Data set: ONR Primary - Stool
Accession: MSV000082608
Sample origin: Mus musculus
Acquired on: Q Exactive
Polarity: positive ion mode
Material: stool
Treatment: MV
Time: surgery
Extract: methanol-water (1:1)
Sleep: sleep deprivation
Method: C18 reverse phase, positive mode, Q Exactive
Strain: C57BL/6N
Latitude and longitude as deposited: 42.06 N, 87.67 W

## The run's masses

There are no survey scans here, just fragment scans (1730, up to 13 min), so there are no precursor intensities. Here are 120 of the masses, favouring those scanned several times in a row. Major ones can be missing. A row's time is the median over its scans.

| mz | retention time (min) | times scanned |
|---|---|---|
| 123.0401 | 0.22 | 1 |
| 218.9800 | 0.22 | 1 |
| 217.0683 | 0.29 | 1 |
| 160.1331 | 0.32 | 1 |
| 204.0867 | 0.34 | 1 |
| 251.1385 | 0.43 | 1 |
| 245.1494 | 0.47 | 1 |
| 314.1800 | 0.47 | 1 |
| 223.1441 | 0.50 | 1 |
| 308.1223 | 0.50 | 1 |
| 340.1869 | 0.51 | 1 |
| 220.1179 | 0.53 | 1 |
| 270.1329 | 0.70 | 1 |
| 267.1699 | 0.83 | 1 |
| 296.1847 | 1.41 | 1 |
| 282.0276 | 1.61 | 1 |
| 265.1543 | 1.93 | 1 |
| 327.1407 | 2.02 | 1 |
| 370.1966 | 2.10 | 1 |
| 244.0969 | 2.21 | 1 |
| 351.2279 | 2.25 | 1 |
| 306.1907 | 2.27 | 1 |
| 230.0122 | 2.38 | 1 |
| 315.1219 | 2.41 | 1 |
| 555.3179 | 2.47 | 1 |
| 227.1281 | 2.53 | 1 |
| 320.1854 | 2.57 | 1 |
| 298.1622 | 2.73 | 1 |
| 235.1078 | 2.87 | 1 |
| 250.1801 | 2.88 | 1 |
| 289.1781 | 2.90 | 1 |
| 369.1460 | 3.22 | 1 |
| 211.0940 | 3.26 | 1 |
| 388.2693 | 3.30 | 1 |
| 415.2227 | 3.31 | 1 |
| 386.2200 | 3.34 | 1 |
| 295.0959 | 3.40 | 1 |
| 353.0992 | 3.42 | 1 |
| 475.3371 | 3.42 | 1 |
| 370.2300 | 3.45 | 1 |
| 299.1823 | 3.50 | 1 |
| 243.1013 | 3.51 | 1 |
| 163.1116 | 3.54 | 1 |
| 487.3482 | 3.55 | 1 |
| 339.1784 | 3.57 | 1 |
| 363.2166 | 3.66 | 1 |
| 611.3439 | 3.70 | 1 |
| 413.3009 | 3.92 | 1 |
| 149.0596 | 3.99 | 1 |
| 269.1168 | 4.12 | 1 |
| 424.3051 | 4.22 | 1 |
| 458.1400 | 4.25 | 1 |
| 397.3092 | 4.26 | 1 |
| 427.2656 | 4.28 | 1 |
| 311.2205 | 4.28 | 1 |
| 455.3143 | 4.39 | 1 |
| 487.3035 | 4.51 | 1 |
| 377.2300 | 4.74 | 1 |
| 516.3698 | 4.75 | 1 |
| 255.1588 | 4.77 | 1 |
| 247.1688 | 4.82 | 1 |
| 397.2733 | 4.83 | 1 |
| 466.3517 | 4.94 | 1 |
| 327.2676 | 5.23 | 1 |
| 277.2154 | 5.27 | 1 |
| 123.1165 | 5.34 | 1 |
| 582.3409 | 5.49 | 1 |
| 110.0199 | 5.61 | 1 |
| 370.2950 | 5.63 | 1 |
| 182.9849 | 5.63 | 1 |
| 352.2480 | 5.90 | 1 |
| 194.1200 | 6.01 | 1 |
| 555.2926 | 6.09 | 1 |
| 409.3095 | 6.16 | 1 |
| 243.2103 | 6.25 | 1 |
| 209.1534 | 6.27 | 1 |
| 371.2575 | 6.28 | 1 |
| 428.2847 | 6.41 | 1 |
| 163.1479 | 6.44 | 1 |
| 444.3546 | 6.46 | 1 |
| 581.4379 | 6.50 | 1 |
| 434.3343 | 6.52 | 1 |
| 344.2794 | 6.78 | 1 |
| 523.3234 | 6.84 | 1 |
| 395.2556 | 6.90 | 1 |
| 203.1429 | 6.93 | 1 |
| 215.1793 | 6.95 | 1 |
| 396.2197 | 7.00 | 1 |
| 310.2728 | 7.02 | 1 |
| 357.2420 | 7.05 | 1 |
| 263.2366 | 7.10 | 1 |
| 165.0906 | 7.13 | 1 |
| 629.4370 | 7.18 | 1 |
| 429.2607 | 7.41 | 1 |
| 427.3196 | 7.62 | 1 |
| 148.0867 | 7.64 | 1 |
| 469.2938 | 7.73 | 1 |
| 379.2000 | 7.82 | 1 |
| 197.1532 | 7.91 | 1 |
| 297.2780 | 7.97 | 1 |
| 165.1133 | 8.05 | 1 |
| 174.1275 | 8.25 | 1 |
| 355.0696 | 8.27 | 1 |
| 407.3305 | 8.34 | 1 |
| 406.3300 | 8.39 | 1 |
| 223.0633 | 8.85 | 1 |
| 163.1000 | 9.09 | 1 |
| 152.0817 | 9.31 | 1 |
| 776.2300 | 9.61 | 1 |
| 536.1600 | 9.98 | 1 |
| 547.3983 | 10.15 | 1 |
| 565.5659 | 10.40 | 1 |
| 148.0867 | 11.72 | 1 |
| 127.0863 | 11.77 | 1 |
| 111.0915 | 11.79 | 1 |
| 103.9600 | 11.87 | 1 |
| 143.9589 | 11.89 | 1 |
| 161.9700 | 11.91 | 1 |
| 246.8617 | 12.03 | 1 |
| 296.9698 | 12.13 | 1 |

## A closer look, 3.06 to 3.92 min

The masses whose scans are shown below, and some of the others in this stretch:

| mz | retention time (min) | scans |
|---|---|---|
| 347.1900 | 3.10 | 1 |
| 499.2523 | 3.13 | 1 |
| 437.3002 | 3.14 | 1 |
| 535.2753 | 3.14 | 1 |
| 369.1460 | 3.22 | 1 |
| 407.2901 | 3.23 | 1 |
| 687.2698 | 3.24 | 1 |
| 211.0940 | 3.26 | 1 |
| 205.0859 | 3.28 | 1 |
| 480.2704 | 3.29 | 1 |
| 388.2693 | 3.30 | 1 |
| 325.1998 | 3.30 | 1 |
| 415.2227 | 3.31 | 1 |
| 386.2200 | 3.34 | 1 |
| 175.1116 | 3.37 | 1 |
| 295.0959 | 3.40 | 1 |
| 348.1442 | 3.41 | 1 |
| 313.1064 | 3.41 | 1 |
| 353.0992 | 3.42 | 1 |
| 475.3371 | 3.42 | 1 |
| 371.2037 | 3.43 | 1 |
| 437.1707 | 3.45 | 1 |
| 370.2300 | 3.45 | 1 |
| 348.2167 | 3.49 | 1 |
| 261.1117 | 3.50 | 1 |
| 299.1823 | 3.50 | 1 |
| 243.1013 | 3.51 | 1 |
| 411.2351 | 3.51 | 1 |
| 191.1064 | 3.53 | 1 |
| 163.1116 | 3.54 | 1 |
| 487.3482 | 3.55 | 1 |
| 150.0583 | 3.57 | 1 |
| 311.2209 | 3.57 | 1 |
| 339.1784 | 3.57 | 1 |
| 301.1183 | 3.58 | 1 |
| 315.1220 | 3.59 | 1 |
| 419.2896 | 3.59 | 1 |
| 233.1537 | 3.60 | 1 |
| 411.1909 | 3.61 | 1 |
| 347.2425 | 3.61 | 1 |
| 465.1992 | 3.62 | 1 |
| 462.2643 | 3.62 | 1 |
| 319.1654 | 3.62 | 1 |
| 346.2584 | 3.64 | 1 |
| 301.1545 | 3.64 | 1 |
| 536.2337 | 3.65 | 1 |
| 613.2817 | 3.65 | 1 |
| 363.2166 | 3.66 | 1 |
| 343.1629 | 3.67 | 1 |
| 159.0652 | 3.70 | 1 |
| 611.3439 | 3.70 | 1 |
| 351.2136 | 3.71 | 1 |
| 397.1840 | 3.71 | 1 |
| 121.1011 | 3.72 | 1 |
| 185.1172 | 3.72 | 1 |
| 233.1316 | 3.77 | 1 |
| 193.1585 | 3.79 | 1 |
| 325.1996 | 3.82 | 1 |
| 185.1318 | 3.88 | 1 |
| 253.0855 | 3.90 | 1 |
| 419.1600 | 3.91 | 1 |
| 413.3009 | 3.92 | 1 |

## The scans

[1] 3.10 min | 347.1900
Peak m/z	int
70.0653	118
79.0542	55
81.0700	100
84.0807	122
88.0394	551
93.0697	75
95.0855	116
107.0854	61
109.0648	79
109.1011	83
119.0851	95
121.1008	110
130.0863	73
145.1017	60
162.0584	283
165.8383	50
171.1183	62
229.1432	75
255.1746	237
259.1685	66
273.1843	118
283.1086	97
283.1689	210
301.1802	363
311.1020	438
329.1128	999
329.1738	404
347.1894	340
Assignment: By mass alone: 145.1017 C11H13+, 130.0863 C6H12NO2+, 121.1008 C9H13+, 119.0851 C9H11+, 109.1011 C8H13+, 109.0648 C7H9O+, 107.0854 C8H11+, 95.0855 C7H11+, 93.0697 C7H9+, 88.0394 C3H6NO2+, 84.0807 C5H10N+, 81.0700 C6H9+, 79.0542 C6H7+, 70.0653 C4H8N+.

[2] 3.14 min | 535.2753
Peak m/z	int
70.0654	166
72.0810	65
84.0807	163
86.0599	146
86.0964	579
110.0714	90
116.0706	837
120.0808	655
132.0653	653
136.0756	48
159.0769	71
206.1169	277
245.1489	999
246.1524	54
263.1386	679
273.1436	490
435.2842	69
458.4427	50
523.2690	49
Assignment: C26H39N4O8+; most likely C26H38N4O8 as [M+H]+. No structure assigned.
Fragment ions:
435.2842 C24H39N2O5+ (loss of C2N2O3)
273.1436 C12H21N2O5+
263.1386 C14H19N2O3+
245.1489 C11H21N2O4+
206.1169 C12H16NO2+
159.0769 C6H11N2O3+
136.0756 C8H10NO+
132.0653 C5H10NO3+
120.0808 C8H10N+
116.0706 C5H10NO2+
110.0714 C5H8N3+
86.0964 C5H12N+
86.0599 C4H8NO+
84.0807 C5H10N+
72.0810 C4H10N+
70.0654 C4H8N+

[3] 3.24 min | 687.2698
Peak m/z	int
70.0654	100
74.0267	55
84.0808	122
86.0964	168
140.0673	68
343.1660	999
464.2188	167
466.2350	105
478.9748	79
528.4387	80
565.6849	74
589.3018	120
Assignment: By mass alone: 86.0964 C5H12N+, 84.0808 C5H10N+, 70.0654 C4H8N+.

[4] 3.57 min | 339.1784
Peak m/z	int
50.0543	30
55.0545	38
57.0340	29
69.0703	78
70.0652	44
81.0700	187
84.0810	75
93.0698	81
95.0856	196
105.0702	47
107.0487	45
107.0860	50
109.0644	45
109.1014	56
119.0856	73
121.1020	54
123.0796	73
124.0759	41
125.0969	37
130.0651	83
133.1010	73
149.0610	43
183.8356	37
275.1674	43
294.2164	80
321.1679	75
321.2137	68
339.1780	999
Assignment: Precursor loses H2O to 321.1679. Candidate ion formulas, none certain: C12H28N4O5P+, score 0.70. The first would be C12H27N4O5P as [M+H]+. If C12H28N4O5P+: fragments: 321.1679 C12H26N4O4P+, 133.1010 C10H13+, 130.0651 C9H8N+, 125.0969 C8H13O+, 124.0759 C7H10NO+, 121.1020 C9H13+, 119.0856 C9H11+, 109.1014 C8H13+, 107.0860 C8H11+, 105.0702 C8H9+, 95.0856 C7H11+, 93.0698 C7H9+, 84.0810 C5H10N+, 81.0700 C6H9+, 70.0652 C4H8N+, 69.0703 C5H9+, 57.0340 C3H5O+, 55.0545 C4H7+.

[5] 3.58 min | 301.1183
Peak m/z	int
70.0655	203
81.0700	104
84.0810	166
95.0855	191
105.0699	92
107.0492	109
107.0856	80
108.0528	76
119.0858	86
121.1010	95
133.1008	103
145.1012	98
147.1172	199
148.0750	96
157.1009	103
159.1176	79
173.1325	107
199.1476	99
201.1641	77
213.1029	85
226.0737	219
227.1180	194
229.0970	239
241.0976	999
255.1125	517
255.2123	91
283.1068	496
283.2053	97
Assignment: C16H17N2O4+; most likely C16H16N2O4 as [M+H]+. No structure assigned.
Fragment ions:
283.1068 C16H15N2O3+ (loss of H2O)
255.1125 C15H15N2O2+ (loss of CH2O2)
241.0976 C14H13N2O2+ (loss of C2H4O2)
229.0970 C13H13N2O2+ (loss of C3H4O2)
227.1180 C14H15N2O+ (loss of C2H2O3)
226.0737 C13H10N2O2+•
213.1029 C13H13N2O+ (loss of C3H4O3)
173.1325 C13H17+
159.1176 C12H15+
157.1009 C12H13+
148.0750 C9H10NO+
145.1012 C11H13+
133.1008 C10H13+
121.1010 C9H13+
119.0858 C9H11+
107.0856 C8H11+
107.0492 C7H7O+
105.0699 C8H9+
95.0855 C7H11+
84.0810 C5H10N+
81.0700 C6H9+
70.0655 C4H8N+

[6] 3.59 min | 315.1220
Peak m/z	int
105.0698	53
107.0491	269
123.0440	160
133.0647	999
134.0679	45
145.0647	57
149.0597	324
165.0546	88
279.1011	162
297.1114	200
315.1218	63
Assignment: C18H19O5+; most likely C18H18O5 as [M+H]+. No structure assigned. Class: Furanoid lignans.
Fragment ions:
315.1218 precursor
297.1114 C18H17O4+ (loss of H2O)
279.1011 C18H15O3+ (loss of 2 H2O)
165.0546 C9H9O3+
149.0597 C9H9O2+
145.0647 C10H9O+
133.0647 C9H9O+
123.0440 C7H7O2+
107.0491 C7H7O+
105.0698 C8H9+
Ranked candidates for C18H18O5 [M+H]+:
26% 5-Hydroxyenterolactone, O=C1OCC(Cc2cccc(O)c2)C1Cc1cc(O)cc(O)c1
10% 4'-Hydroxyenterolactone, O=C1OCC(Cc2ccc(O)c(O)c2)C1Cc1cccc(O)c1
8% 4-Hydroxyenterolactone, O=C1OCC(Cc2cccc(O)c2)C1Cc1ccc(O)c(O)c1
4% 6'-Hydroxyenterolactone, O=C1OCC(Cc2cc(O)ccc2O)C1Cc1cccc(O)c1
4% 6-Hydroxyenterolactone, O=C1OCC(Cc2cccc(O)c2)C1Cc1cc(O)ccc1O
48% none of these

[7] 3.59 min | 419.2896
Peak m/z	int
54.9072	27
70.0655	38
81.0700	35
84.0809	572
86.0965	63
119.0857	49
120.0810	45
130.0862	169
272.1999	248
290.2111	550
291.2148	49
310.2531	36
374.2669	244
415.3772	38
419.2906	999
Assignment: Candidate ion formulas, none certain: C24H39N2O4+, score 0.81. The first would be C24H38N2O4 as [M+H]+. If C24H39N2O4+: peaks explained: 310.2531 C22H32N+, 290.2111 C18H28NO2+, 272.1999 C18H26NO+, 130.0862 C6H12NO2+, 120.0810 C8H10N+, 119.0857 C9H11+, 86.0965 C5H12N+, 84.0809 C5H10N+, 81.0700 C6H9+, 70.0655 C4H8N+.

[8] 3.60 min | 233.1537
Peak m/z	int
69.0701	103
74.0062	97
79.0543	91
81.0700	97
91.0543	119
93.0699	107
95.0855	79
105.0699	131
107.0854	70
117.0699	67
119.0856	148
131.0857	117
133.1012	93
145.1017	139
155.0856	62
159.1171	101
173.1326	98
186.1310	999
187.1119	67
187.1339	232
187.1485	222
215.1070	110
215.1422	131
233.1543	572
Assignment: The ion is C15H21O2+.

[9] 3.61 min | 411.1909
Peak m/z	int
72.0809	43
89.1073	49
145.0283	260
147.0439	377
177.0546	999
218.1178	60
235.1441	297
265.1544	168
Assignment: [M+H]+ of C23H26N2O5, probably COc1cc(C=CC(=O)NCCCCNC(=O)C=Cc2ccc(O)cc2)ccc1O. Class: Cinnamic acids and derivatives.
Fragment ions:
265.1544 C14H21N2O3+
235.1441 C13H19N2O2+ from *NCCCCNC(=O)C=Cc1ccc(O)cc1
218.1178 C13H16NO2+ from *CCCCNC(=O)C=Cc1ccc(O)cc1
177.0546 C10H9O3+ feruloyl acylium
147.0439 C9H7O2+ coumaroyl acylium
145.0283 C9H5O2+
89.1073 C4H13N2+
72.0809 C4H10N+
Ranked candidates for C23H26N2O5 [M+H]+:
72% COc1cc(C=CC(=O)NCCCCNC(=O)C=Cc2ccc(O)cc2)ccc1O
4% Coumaroyl feruloylputrescine, COc1cc(C=CC(=O)N(CCCCN)C(=O)C=Cc2ccc(O)cc2)ccc1O
24% none of these

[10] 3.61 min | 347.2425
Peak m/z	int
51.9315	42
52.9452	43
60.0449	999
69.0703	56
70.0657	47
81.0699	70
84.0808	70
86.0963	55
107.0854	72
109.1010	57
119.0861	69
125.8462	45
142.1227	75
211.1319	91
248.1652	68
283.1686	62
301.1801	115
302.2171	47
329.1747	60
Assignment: Tentative composition C18H35O6+. This scan alone may not settle the call. Much of the strong signal is not assigned to this ion.

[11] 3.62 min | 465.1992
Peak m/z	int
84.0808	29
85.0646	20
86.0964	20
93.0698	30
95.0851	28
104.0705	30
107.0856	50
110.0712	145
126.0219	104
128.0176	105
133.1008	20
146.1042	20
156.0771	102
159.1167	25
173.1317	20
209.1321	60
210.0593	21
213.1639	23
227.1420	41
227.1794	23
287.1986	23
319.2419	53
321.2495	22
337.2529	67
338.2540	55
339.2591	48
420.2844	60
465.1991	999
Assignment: C24H30N2NaO6+; most likely C24H30N2O6 as [M+Na]+. No structure assigned. Class: Cinnamic acids and derivatives. Another ion of the same compound would help confirm this.
Fragment ions:
465.1991 precursor
227.1794 C17H23+
227.1420 C16H19O+
213.1639 C16H21+
209.1321 C16H17+
173.1317 C13H17+
159.1167 C12H15+
133.1008 C10H13+
107.0856 C8H11+
104.0705 C4H10NO2+
95.0851 C7H11+
93.0698 C7H9+
86.0964 C5H12N+
85.0646 C5H9O+
84.0808 C5H10N+

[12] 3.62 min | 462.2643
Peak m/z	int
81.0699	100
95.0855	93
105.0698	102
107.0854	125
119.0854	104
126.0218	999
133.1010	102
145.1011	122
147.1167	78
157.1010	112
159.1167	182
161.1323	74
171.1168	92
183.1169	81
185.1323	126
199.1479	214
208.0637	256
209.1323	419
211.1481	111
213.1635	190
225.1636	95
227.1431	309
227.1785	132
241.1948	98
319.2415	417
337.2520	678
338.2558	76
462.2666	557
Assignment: Tentative composition C26H40NO4S+. Possibly formed in the source.
Fragment ions:
462.2666 precursor
337.2520 C24H33O+
319.2415 C24H31+
241.1948 C18H25+
227.1785 C17H23+
227.1431 C16H19O+
225.1636 C17H21+
213.1635 C16H21+
211.1481 C16H19+
209.1323 C16H17+
208.0637 C7H14NO4S+
199.1479 C15H19+
185.1323 C14H17+
183.1169 C14H15+
171.1168 C13H15+
161.1323 C12H17+
159.1167 C12H15+
157.1010 C12H13+
147.1167 C11H15+
145.1011 C11H13+
133.1010 C10H13+
126.0218 C2H8NO3S+
119.0854 C9H11+
107.0854 C8H11+
105.0698 C8H9+
95.0855 C7H11+
81.0699 C6H9+

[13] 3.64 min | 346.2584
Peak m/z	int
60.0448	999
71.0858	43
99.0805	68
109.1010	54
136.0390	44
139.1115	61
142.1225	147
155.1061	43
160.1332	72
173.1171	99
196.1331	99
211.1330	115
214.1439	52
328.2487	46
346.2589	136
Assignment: C18H36NO5+; most likely C18H35NO5 as [M+H]+. No structure assigned. This scan alone may not settle the call.
Fragment ions:
346.2589 precursor
328.2487 C18H34NO4+ (loss of H2O)
214.1439 C11H20NO3+
173.1171 C9H17O3+
160.1332 C8H18NO2+
155.1061 C9H15O2+
142.1225 C8H16NO+
139.1115 C9H15O+
136.0390 C7H6NO2+
109.1010 C8H13+
99.0805 C6H11O+
71.0858 C5H11+
60.0448 C2H6NO+

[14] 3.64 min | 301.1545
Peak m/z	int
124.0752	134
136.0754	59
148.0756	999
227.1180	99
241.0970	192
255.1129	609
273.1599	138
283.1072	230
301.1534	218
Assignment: The ion is C17H21N2O3+. This scan alone may not settle the call.
Fragment ions:
301.1534 precursor
273.1599 C16H21N2O2+ (loss of CO)
255.1129 C15H15N2O2+ (loss of C2H6O)
241.0970 C14H13N2O2+ (loss of C3H8O)
227.1180 C14H15N2O+ (loss of C3H6O2)
148.0756 C9H10NO+
136.0754 C8H10NO+
124.0752 C7H10NO+

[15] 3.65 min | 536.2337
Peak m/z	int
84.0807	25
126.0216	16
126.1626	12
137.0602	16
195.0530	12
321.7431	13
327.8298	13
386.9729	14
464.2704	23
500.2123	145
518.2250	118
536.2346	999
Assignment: Tentative composition C24H34N5O9+.
Fragment ions:
536.2346 precursor
518.2250 C24H32N5O8+ (loss of H2O)
500.2123 C24H30N5O7+ (loss of 2 H2O)
137.0602 C8H9O2+
84.0807 C5H10N+
Ranked candidates for C24H33N5O9 [M+H]+:
6% Cc1cc2nc3c(=O)n(CCCCCCC(=O)O)c(=O)[nH]c3nc2cc1NCC(O)C(O)C(O)C(O)CO
5% Cc1cc2nc3c(=O)[nH]c(=O)nc-3n(CCCCCCC(=O)O)c2cc1NCC(O)C(O)C(O)C(O)CO
89% none of these

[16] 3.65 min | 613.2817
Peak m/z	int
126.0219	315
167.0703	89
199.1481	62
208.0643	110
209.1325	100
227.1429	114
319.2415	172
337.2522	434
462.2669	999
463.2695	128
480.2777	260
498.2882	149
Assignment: The ion is C26H49N2O10S2+.

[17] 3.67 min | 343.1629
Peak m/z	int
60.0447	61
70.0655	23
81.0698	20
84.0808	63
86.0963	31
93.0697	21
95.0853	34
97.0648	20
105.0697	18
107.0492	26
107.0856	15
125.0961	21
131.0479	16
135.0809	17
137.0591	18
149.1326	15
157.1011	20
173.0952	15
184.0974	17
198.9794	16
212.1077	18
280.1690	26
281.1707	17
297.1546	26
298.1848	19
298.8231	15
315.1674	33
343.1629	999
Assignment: Tentative composition C17H24N2NaO4+. This scan alone may not settle the call.
Fragment ions:
343.1629 precursor
315.1674 C16H24N2NaO3+ (loss of CO)
212.1077 C14H14NO+
184.0974 C9H14NO3+
173.0952 C12H13O+
157.1011 C12H13+
149.1326 C11H17+
137.0591 C8H9O2+
135.0809 C9H11O+
125.0961 C8H13O+
107.0856 C8H11+
107.0492 C7H7O+
105.0697 C8H9+
97.0648 C6H9O+
95.0853 C7H11+
93.0697 C7H9+
86.0963 C5H12N+
84.0808 C5H10N+
81.0698 C6H9+
70.0655 C4H8N+
60.0447 C2H6NO+

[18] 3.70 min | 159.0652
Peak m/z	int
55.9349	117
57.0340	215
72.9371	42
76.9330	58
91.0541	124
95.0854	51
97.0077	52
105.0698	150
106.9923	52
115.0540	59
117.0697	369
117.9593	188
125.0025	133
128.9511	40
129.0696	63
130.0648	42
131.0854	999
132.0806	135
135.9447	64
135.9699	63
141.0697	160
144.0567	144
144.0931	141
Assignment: Tentative composition C7H11O4+. This scan alone may not settle the call.

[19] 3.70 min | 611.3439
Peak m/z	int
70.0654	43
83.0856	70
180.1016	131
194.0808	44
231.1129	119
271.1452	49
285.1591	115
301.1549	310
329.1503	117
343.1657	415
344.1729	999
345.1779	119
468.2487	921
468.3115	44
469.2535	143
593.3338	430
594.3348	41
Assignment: C33H47N4O7+; most likely C33H46N4O7 as [M+H]+. No structure assigned. Class: Tetrapyrroles and derivatives.
Fragment ions:
593.3338 C33H45N4O6+ (loss of H2O)
468.3115 C29H42NO4+
468.2487 C26H34N3O5+
344.1729 C19H24N2O4+•
343.1657 C19H23N2O4+
329.1503 C18H21N2O4+
301.1549 C17H21N2O3+
285.1591 C17H21N2O2+
231.1129 C13H15N2O2+
194.0808 C10H12NO3+
180.1016 C10H14NO2+
83.0856 C6H11+
70.0654 C4H8N+

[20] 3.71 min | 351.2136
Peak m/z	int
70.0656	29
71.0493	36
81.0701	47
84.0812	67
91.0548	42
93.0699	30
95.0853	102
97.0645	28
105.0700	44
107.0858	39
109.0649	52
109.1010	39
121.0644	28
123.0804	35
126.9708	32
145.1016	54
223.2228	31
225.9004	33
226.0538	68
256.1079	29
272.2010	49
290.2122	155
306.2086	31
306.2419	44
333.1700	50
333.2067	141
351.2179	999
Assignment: By mass alone: 145.1016 C11H13+, 123.0804 C8H11O+, 121.0644 C8H9O+, 109.1010 C8H13+, 109.0649 C7H9O+, 107.0858 C8H11+, 105.0700 C8H9+, 97.0645 C6H9O+, 95.0853 C7H11+, 93.0699 C7H9+, 84.0812 C5H10N+, 81.0701 C6H9+, 71.0493 C4H7O+, 70.0656 C4H8N+.

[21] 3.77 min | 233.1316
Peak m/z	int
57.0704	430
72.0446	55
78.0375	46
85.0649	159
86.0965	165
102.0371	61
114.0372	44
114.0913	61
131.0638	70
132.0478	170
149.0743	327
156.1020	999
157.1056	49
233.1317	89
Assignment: C10H21N2O2S+; most likely C10H20N2O2S as [M+H]+. No structure assigned. Class: Carboxylic acids and derivatives.
Fragment ions:
233.1317 precursor
156.1020 C8H14NO2+ (loss of C2H7NS)
149.0743 C5H13N2OS+ (loss of C5H8O)
132.0478 C5H10NOS+
131.0638 C5H11N2S+
114.0913 C6H12NO+
114.0372 C5H8NS+
102.0371 C4H8NS+
86.0965 C5H12N+
85.0649 C5H9O+
78.0375 C2H8NS+
72.0446 C3H6NO+
57.0704 C4H9+
Ranked candidates for C10H20N2O2S [M+H]+:
15% CCC(C)C(=O)NCCC(=O)NCCS (in silico)
85% none of these

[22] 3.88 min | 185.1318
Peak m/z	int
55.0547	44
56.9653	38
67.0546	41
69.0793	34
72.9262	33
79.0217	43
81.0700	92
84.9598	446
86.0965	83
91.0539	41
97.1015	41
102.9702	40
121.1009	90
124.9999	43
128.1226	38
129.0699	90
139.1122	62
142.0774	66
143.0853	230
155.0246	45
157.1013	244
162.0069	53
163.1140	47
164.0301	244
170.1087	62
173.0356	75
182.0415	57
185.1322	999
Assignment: Precursor loses C2H4 to 157.1013, C3H6 to 143.0853, C4H8 to 129.0699. By mass alone: 157.1013 C12H13+, 143.0853 C11H11+, 129.0699 C10H9+, 121.1009 C9H13+, 97.1015 C7H13+, 91.0539 C7H7+, 81.0700 C6H9+, 67.0546 C5H7+, 55.0547 C4H7+.

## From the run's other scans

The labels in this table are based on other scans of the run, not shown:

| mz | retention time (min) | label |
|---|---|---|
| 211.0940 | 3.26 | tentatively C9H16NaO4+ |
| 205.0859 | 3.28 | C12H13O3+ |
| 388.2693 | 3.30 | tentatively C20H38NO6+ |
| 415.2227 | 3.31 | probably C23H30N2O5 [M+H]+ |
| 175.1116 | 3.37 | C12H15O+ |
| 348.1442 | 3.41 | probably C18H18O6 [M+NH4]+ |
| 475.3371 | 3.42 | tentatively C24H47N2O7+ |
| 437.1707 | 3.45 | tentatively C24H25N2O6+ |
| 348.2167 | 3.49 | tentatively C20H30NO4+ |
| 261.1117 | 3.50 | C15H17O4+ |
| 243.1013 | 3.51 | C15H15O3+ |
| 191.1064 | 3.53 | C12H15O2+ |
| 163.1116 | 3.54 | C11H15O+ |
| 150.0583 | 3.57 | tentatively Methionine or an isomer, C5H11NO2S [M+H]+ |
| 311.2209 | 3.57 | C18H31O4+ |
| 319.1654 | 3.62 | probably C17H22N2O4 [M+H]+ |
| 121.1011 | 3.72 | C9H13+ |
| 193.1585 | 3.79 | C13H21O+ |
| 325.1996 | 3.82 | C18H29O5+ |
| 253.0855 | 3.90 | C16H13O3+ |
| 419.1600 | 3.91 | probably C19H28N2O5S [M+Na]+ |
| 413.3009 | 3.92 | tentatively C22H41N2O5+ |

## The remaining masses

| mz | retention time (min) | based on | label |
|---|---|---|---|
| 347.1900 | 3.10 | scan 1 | unknown |
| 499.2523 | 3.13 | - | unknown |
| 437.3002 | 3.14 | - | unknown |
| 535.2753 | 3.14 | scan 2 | probably C26H38N4O8 [M+H]+ |
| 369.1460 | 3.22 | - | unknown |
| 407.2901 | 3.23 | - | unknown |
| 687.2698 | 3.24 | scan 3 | unknown |
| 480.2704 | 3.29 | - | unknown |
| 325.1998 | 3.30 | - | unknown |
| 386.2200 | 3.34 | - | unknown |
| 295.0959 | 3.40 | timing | probably [M+H-2H2O]+ of the molecule that gives 348.1442 (C18H18O6) |
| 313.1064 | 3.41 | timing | probably [M+H-H2O]+ of the molecule that gives 348.1442 (C18H18O6) |
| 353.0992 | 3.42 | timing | probably [M+Na]+ of the molecule that gives 348.1442 (C18H18O6) |
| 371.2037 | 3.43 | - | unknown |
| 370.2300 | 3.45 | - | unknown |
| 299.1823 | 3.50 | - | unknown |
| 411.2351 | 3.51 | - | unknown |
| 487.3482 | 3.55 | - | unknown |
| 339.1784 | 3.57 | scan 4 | unknown |
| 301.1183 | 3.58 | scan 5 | probably C16H16N2O4 [M+H]+ |
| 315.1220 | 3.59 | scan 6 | probably C18H18O5 [M+H]+ |
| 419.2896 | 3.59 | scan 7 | unknown |
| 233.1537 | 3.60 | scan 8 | probably C15H21O2+ |
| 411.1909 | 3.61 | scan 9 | likely COc1cc(C=CC(=O)NCCCCNC(=O)C=Cc2ccc(O)cc2)ccc1O, C23H26N2O5 [M+H]+ |
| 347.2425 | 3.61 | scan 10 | tentatively C18H35O6+ (the spectrum may be mixed) |
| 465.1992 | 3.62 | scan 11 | probably C24H30N2O6 [M+Na]+ |
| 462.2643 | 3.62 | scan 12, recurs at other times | tentatively C26H40NO4S+ (perhaps background, or a peak's tail) |
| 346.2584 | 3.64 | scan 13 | probably C18H35NO5 [M+H]+ |
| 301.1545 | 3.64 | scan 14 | probably C17H21N2O3+ |
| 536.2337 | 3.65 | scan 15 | tentatively C24H34N5O9+ |
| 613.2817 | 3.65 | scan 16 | probably C26H49N2O10S2+ |
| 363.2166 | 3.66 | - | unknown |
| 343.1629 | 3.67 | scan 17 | tentatively C17H24N2NaO4+ |
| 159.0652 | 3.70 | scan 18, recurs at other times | tentatively C7H11O4+ (perhaps background, or a peak's tail) |
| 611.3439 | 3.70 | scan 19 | probably C33H46N4O7 [M+H]+ |
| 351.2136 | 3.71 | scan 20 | unknown |
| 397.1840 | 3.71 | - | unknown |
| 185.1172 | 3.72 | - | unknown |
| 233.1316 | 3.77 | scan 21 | probably C10H20N2O2S [M+H]+ |
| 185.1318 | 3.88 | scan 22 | unknown |

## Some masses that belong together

- At 3.41 min, 4 masses probably come from one molecule, C18H18O6: 348.1442 [M+NH4]+, 353.0992 [M+Na]+, 313.1064 [M+H-H2O]+ and 295.0959 [M+H-2H2O]+.